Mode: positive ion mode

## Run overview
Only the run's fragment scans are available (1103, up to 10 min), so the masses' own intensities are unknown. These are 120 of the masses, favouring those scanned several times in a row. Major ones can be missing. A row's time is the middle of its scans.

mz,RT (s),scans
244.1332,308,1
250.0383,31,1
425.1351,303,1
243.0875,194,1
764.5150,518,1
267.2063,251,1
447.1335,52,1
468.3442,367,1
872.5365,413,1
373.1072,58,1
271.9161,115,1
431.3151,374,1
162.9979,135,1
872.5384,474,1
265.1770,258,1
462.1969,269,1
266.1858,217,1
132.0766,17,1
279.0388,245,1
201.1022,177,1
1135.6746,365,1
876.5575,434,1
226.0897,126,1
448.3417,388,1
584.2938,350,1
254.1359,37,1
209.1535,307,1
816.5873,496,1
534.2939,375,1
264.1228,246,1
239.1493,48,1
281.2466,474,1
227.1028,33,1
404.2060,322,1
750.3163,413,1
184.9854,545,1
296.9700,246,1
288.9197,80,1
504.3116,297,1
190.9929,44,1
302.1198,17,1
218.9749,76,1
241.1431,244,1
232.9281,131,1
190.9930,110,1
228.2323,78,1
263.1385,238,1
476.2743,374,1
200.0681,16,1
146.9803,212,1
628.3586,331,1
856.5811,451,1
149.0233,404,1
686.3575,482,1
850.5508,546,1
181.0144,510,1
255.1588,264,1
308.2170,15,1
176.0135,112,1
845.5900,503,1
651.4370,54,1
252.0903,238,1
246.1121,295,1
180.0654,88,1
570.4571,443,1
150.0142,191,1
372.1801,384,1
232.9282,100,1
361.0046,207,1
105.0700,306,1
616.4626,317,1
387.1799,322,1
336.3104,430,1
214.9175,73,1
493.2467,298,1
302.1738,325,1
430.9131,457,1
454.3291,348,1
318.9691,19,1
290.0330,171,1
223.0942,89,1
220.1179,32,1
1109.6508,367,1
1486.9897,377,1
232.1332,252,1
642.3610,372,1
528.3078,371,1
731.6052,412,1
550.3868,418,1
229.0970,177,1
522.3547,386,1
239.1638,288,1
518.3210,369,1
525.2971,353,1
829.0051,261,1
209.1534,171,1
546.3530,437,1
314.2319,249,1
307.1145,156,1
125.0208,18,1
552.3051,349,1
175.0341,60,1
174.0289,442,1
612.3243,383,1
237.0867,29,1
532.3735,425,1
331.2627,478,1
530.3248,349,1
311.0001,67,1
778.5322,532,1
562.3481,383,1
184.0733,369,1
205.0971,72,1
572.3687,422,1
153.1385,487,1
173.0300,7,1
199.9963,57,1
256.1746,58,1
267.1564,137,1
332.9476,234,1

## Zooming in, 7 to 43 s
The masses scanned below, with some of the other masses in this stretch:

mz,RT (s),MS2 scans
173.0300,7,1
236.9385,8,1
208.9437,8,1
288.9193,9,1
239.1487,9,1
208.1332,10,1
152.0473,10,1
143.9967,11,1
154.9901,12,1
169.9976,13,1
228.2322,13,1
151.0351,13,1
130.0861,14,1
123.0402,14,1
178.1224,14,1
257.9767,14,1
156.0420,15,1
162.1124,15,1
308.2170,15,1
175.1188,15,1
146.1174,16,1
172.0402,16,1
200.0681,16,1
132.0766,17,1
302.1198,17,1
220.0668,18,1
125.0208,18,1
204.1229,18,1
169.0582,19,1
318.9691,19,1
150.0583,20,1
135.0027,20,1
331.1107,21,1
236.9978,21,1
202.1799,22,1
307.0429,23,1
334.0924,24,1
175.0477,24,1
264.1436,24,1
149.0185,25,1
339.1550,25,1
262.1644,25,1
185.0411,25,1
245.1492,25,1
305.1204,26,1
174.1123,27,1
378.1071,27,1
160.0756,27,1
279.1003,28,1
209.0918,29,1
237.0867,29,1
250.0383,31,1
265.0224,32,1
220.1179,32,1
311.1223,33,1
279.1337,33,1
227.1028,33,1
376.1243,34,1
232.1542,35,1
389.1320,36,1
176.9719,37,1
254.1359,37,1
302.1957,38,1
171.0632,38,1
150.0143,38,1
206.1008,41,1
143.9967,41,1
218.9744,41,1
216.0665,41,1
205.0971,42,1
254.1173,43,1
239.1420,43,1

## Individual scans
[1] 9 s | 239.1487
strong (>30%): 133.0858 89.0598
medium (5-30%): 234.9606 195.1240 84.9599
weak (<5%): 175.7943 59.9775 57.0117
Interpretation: [M+H]+ of C10H22O6; probably pentaethylene glycol, OCCOCCOCCOCCOCCO or a near isomer. (p = 0.82).
Possible structures for C10H22O6 [M+H]+ (probability): pentaethylene glycol, OCCOCCOCCOCCOCCO 42%; none of these 58%
Peaks: 89.0598 C4H9O2+ loss of C6H14O4; 133.0858 C6H13O3+ loss of C4H10O3

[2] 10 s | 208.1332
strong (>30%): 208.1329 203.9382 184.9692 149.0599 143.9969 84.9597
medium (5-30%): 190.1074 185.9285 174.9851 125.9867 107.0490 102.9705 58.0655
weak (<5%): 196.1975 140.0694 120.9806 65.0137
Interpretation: Best ion formula, uncertain: C12H18NO2+. Much of the strong signal is not assigned to this ion.

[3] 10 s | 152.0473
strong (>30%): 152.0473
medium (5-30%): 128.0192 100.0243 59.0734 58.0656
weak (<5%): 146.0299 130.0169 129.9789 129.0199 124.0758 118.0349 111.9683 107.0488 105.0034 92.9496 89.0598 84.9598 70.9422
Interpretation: Fragments with one fitting formula: 89.0598 C4H9O2+, 58.0656 C3H8N+.

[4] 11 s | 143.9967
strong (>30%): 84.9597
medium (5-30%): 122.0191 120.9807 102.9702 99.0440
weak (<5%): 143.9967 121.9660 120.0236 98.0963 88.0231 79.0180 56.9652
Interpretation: Reads as inorganic or metal-containing ion. (p = 0.80)

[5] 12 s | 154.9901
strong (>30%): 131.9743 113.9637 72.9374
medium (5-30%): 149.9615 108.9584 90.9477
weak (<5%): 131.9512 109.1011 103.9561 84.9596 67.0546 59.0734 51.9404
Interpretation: Reads as inorganic or metal-containing ion. (p = 0.80)

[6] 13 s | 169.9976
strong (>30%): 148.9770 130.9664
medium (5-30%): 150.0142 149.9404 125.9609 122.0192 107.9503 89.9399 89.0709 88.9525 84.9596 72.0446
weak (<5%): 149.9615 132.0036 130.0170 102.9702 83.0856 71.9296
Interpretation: Reads as inorganic or metal-containing ion. (p = 0.80)

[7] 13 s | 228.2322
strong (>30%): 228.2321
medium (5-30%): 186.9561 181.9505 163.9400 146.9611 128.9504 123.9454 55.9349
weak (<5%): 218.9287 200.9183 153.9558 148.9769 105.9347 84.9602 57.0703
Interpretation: Reads as inorganic or metal-containing ion. (p = 0.80)

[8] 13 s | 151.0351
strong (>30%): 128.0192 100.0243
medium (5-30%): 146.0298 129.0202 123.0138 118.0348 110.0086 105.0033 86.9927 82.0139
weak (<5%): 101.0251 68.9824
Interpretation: Likely magnesium adduct ion: MgC5H7N2O2+. (p = 0.79)

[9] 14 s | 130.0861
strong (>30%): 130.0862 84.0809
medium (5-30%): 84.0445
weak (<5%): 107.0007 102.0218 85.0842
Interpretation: Tentatively Pipecolic acid, O=C(O)C1CCCCN1 (C6H11NO2, [M+H]+). (p = 0.69).
Possible structures for C6H11NO2 [M+H]+ (probability): Pipecolic acid, O=C(O)C1CCCCN1 69%; none of these 31%
Peaks: 84.0445 C4H6NO+ loss of C2H6O; 84.0809 C5H10N+ loss of CH2O2; 130.0862 precursor

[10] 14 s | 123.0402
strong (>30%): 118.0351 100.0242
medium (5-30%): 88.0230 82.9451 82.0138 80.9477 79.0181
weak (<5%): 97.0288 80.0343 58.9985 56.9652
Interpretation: Likely magnesium adduct ion: MgC4H7N2O+. (p = 0.70)

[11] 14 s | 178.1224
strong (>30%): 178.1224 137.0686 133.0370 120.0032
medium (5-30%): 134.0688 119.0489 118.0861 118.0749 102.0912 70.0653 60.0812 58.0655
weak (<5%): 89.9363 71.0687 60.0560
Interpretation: The ion is C11H16NO+. A better scan would help confirm this.

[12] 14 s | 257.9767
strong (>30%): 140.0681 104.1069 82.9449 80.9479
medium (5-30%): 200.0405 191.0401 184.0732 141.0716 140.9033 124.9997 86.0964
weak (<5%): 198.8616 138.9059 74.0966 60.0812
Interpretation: Reads as inorganic or metal-containing ion. A better scan would help confirm this. (p = 0.78)

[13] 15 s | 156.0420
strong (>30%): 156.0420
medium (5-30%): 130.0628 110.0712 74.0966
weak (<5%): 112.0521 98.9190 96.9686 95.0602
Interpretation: Not annotated.

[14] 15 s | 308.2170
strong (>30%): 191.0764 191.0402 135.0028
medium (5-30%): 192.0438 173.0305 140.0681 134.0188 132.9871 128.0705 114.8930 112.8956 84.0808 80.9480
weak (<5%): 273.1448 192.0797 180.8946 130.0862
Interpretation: Fragments with one fitting formula: 84.0808 C5H10N+.

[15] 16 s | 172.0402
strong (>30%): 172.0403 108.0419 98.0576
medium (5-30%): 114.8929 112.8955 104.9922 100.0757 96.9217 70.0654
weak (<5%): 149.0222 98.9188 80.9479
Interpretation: [M+Na]+ of C5H11NO2S, probably Methionine, CSCCC(N)C(=O)O. Another ion of the same compound would help confirm this. (p = 0.86).
Peaks: 70.0654 C4H8N+ loss of CH3NaO2S; 98.0576 C3H9NNaO+ loss of C2H2OS; 100.0757 C5H10NO+ loss of HNaOS; 108.0419 C4H7NNaO+ loss of CH4OS; 172.0403 precursor

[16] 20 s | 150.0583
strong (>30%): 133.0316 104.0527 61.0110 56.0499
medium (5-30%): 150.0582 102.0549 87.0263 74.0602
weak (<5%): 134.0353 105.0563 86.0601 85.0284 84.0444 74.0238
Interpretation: Appears at about the same time as scan 15, and the two masses fit one molecule, C5H11NO2S, as [M+Na]+ there and [M+H]+ here. Level 2: Methionine | C5H11NO2S | [M+H]+ | CSCCC(N)C(=O)O.
Peaks: 56.0499 C3H6N+ loss of C2H6O2S; 61.0110 C2H5S+ loss of C3H7NO2; 74.0238 C2H4NO2+ loss of C3H8S; 74.0602 C3H8NO+ loss of C2H4OS; 84.0444 C4H6NO+; 85.0284 C4H5O2+; 87.0263 C4H7S+ loss of CH5NO2; 102.0549 C4H8NO2+ loss of CH4S; 104.0527 C4H10NS+ loss of CH2O2; 133.0316 C5H9O2S+ loss of NH3; 150.0582 precursor

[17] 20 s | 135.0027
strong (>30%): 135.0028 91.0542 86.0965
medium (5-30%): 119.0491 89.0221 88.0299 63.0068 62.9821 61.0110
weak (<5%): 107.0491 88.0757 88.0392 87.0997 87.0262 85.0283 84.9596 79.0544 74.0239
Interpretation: Not annotated.

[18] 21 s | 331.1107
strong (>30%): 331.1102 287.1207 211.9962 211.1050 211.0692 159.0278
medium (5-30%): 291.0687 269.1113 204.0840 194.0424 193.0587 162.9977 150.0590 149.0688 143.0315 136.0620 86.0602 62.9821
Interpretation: Likely formula C11H20N2O8 ([M+Na]+, ion C11H20N2NaO8+). A better scan would help confirm this. (p = 0.91).
Possible structures for C11H20N2O8 [M+Na]+ (probability): NC(=O)CCC(NC(C=O)C(O)C(O)C(O)CO)C(=O)O (in silico) 13%; NC(CCC(=O)NC(C=O)C(O)C(O)C(O)CO)C(=O)O 4%; none of these 83%
Peaks: 86.0602 C4H8NO+; 143.0315 C4H8NaO4+ loss of C7H12N2O4; 149.0688 C6H10N2NaO+ loss of C5H10O7; 159.0278 C6H7O5+ loss of C5H13N2NaO3; 162.9977 C3H3N2O6+ loss of C8H17NaO2; 193.0587 C7H10N2NaO3+ loss of C4H10O5; 194.0424 C7H9NNaO4+ loss of C4H11NO4; 204.0840 C6H15NNaO5+ loss of C5H5NO3; 211.0692 C7H12N2NaO4+ loss of C4H8O4; 211.1050 C8H16N2NaO3+ loss of C3H4O5; 269.1113 C10H18N2NaO5+ loss of CH2O3; 287.1207 C10H20N2NaO6+ loss of CO2; 331.1102 precursor

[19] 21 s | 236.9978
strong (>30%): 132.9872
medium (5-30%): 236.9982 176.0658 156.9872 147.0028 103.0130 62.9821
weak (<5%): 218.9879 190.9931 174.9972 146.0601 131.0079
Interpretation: Tentative formulas, best first: C7H10O5PS+ 0.14.

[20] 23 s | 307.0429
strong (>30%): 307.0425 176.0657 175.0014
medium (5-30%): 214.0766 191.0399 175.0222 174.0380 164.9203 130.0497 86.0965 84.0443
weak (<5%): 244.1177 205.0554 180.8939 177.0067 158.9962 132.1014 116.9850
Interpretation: Losses from the precursor: C5H8O4 to 175.0014. Fragments with one fitting formula: 130.0497 C5H8NO3+, 86.0965 C5H12N+, 84.0443 C4H6NO+.

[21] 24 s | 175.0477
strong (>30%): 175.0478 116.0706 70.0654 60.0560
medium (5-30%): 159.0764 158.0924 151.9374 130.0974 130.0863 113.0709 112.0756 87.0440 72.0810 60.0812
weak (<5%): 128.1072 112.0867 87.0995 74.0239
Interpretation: Best ion formula, uncertain: C7H8N2NaO2+. Another ion of the same compound would help confirm this.

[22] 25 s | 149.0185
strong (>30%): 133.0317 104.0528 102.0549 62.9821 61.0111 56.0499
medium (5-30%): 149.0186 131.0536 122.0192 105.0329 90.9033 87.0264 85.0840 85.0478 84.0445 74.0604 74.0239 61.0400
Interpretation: Fragments with one fitting formula: 74.0239 C2H4NO2+.

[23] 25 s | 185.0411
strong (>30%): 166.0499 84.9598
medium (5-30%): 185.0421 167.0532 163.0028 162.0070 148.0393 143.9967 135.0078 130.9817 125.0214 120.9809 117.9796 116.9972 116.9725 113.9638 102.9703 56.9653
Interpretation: Best ion formula, uncertain: C6H10NaO5+. A better scan would help confirm this. Much of the strong signal is not assigned to this ion.

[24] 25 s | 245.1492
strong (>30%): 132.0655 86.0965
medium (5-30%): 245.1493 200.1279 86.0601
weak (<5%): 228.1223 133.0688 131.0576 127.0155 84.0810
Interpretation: [M+H]+ of C11H20N2O4; a weak lead is CC(C)CC(N)C(=O)N1CC(O)CC1C(=O)O or something close to it. (p = 0.70).
Peaks: 84.0810 C5H10N+ loss of C6H11NO4; 86.0601 C4H8NO+ loss of C7H13NO3; 86.0965 C5H12N+ loss of C6H9NO4; 132.0655 C5H10NO3+ loss of C6H11NO; 200.1279 C10H18NO3+ loss of CH3NO; 245.1493 precursor

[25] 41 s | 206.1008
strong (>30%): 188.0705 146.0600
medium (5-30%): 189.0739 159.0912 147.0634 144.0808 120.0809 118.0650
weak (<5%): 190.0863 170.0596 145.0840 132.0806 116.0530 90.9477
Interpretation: [M+H]+ of C11H12N2O2, probably Tryptophan, NC(Cc1c[nH]c2ccccc12)C(=O)O. (p = 0.78) Likely class: Indoles and derivatives. What was isolated is the M+1 isotope of that ion.

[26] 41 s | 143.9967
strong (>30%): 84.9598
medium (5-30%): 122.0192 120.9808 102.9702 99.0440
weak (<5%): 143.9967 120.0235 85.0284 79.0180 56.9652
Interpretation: Reads as inorganic or metal-containing ion. (p = 0.80)

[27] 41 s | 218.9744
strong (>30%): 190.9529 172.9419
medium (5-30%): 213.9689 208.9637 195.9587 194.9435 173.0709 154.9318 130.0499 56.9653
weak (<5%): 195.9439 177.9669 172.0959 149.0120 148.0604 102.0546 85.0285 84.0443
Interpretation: Reads as inorganic or metal-containing ion. (p = 0.80)

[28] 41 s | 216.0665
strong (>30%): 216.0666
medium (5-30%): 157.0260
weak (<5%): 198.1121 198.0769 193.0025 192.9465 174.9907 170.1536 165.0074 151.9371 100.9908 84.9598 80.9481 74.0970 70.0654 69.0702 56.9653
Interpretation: Likely calcium adduct ion: CaC9H15NONa+. (p = 0.57)

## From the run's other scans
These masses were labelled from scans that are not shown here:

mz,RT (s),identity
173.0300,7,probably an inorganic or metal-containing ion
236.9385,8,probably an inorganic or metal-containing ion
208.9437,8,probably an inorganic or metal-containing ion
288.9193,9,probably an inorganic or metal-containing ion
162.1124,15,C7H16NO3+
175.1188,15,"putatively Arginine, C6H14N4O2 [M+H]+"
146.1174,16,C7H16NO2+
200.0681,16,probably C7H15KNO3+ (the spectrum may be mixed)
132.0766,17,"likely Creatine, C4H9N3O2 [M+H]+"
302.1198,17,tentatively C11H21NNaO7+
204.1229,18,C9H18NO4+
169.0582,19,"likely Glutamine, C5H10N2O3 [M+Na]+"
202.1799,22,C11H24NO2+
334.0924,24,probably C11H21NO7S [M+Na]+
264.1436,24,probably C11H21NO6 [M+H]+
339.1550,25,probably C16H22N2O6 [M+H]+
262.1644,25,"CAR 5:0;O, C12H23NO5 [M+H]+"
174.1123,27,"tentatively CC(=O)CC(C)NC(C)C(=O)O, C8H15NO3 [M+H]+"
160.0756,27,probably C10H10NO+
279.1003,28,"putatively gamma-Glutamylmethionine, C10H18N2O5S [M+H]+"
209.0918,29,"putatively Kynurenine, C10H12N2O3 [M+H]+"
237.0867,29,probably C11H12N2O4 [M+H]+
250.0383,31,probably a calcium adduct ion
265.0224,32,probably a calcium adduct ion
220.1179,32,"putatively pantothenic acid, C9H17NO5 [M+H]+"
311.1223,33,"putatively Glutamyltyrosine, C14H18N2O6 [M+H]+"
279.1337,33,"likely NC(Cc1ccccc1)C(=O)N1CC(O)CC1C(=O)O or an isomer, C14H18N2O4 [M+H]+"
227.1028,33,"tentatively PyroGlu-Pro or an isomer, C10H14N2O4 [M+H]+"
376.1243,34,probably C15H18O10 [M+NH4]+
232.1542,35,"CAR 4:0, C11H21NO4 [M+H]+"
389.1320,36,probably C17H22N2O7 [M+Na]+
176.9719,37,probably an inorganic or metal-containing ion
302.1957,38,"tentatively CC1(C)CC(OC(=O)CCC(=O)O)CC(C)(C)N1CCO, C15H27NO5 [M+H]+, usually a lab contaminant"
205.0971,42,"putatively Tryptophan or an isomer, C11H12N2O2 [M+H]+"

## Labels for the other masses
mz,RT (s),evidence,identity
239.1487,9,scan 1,"likely pentaethylene glycol or an isomer, C10H22O6 [M+H]+, usually a lab contaminant"
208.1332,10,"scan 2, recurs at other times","tentatively C12H18NO2+ (the spectrum may be mixed) (perhaps background, or a peak's tail)"
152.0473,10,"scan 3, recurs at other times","unknown (perhaps background, or a peak's tail)"
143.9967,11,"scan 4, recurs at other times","probably an inorganic or metal-containing ion (perhaps background, or a peak's tail)"
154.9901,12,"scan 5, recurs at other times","probably an inorganic or metal-containing ion (perhaps background, or a peak's tail)"
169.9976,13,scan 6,probably an inorganic or metal-containing ion
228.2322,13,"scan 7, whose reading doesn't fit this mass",unknown
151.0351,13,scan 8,probably a magnesium adduct ion
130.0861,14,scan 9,"tentatively Pipecolic acid, C6H11NO2 [M+H]+"
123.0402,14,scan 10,probably a magnesium adduct ion
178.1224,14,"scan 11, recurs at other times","probably C11H16NO+ (perhaps background, or a peak's tail)"
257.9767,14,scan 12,probably an inorganic or metal-containing ion
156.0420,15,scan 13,unknown
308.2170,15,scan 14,unknown
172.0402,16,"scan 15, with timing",probably [M+Na]+ of the molecule that gives 150.0583 (putatively Methionine)
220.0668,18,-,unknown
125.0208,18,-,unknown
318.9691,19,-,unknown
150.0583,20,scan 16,"putatively Methionine, C5H11NO2S [M+H]+"
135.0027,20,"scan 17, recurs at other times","unknown (perhaps background, or a peak's tail)"
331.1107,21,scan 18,probably C11H20N2O8 [M+Na]+
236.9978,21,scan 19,unknown
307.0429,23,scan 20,unknown
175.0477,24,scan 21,tentatively C7H8N2NaO2+
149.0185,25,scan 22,unknown
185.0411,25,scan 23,tentatively C6H10NaO5+ (the spectrum may be mixed)
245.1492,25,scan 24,"tentatively CC(C)CC(N)C(=O)N1CC(O)CC1C(=O)O or an isomer, C11H20N2O4 [M+H]+"
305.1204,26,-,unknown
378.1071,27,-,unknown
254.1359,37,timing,probably [M+Na]+ of the molecule that gives 232.1542 (CAR 4:0)
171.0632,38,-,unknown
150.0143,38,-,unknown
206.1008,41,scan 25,perhaps an isotope peak of C11H13N2O2+
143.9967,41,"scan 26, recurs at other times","probably an inorganic or metal-containing ion (perhaps background, or a peak's tail)"
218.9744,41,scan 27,probably an inorganic or metal-containing ion
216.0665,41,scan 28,probably a calcium adduct ion
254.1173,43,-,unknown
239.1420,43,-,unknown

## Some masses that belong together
- At 20 s, 2 masses probably come from one molecule, putatively Methionine (C5H11NO2S): 150.0583 [M+H]+ and 172.0402 [M+Na]+.
- At 35 s, 2 masses probably come from one molecule, CAR 4:0 (C11H21NO4): 232.1542 [M+H]+ and 254.1359 [M+Na]+.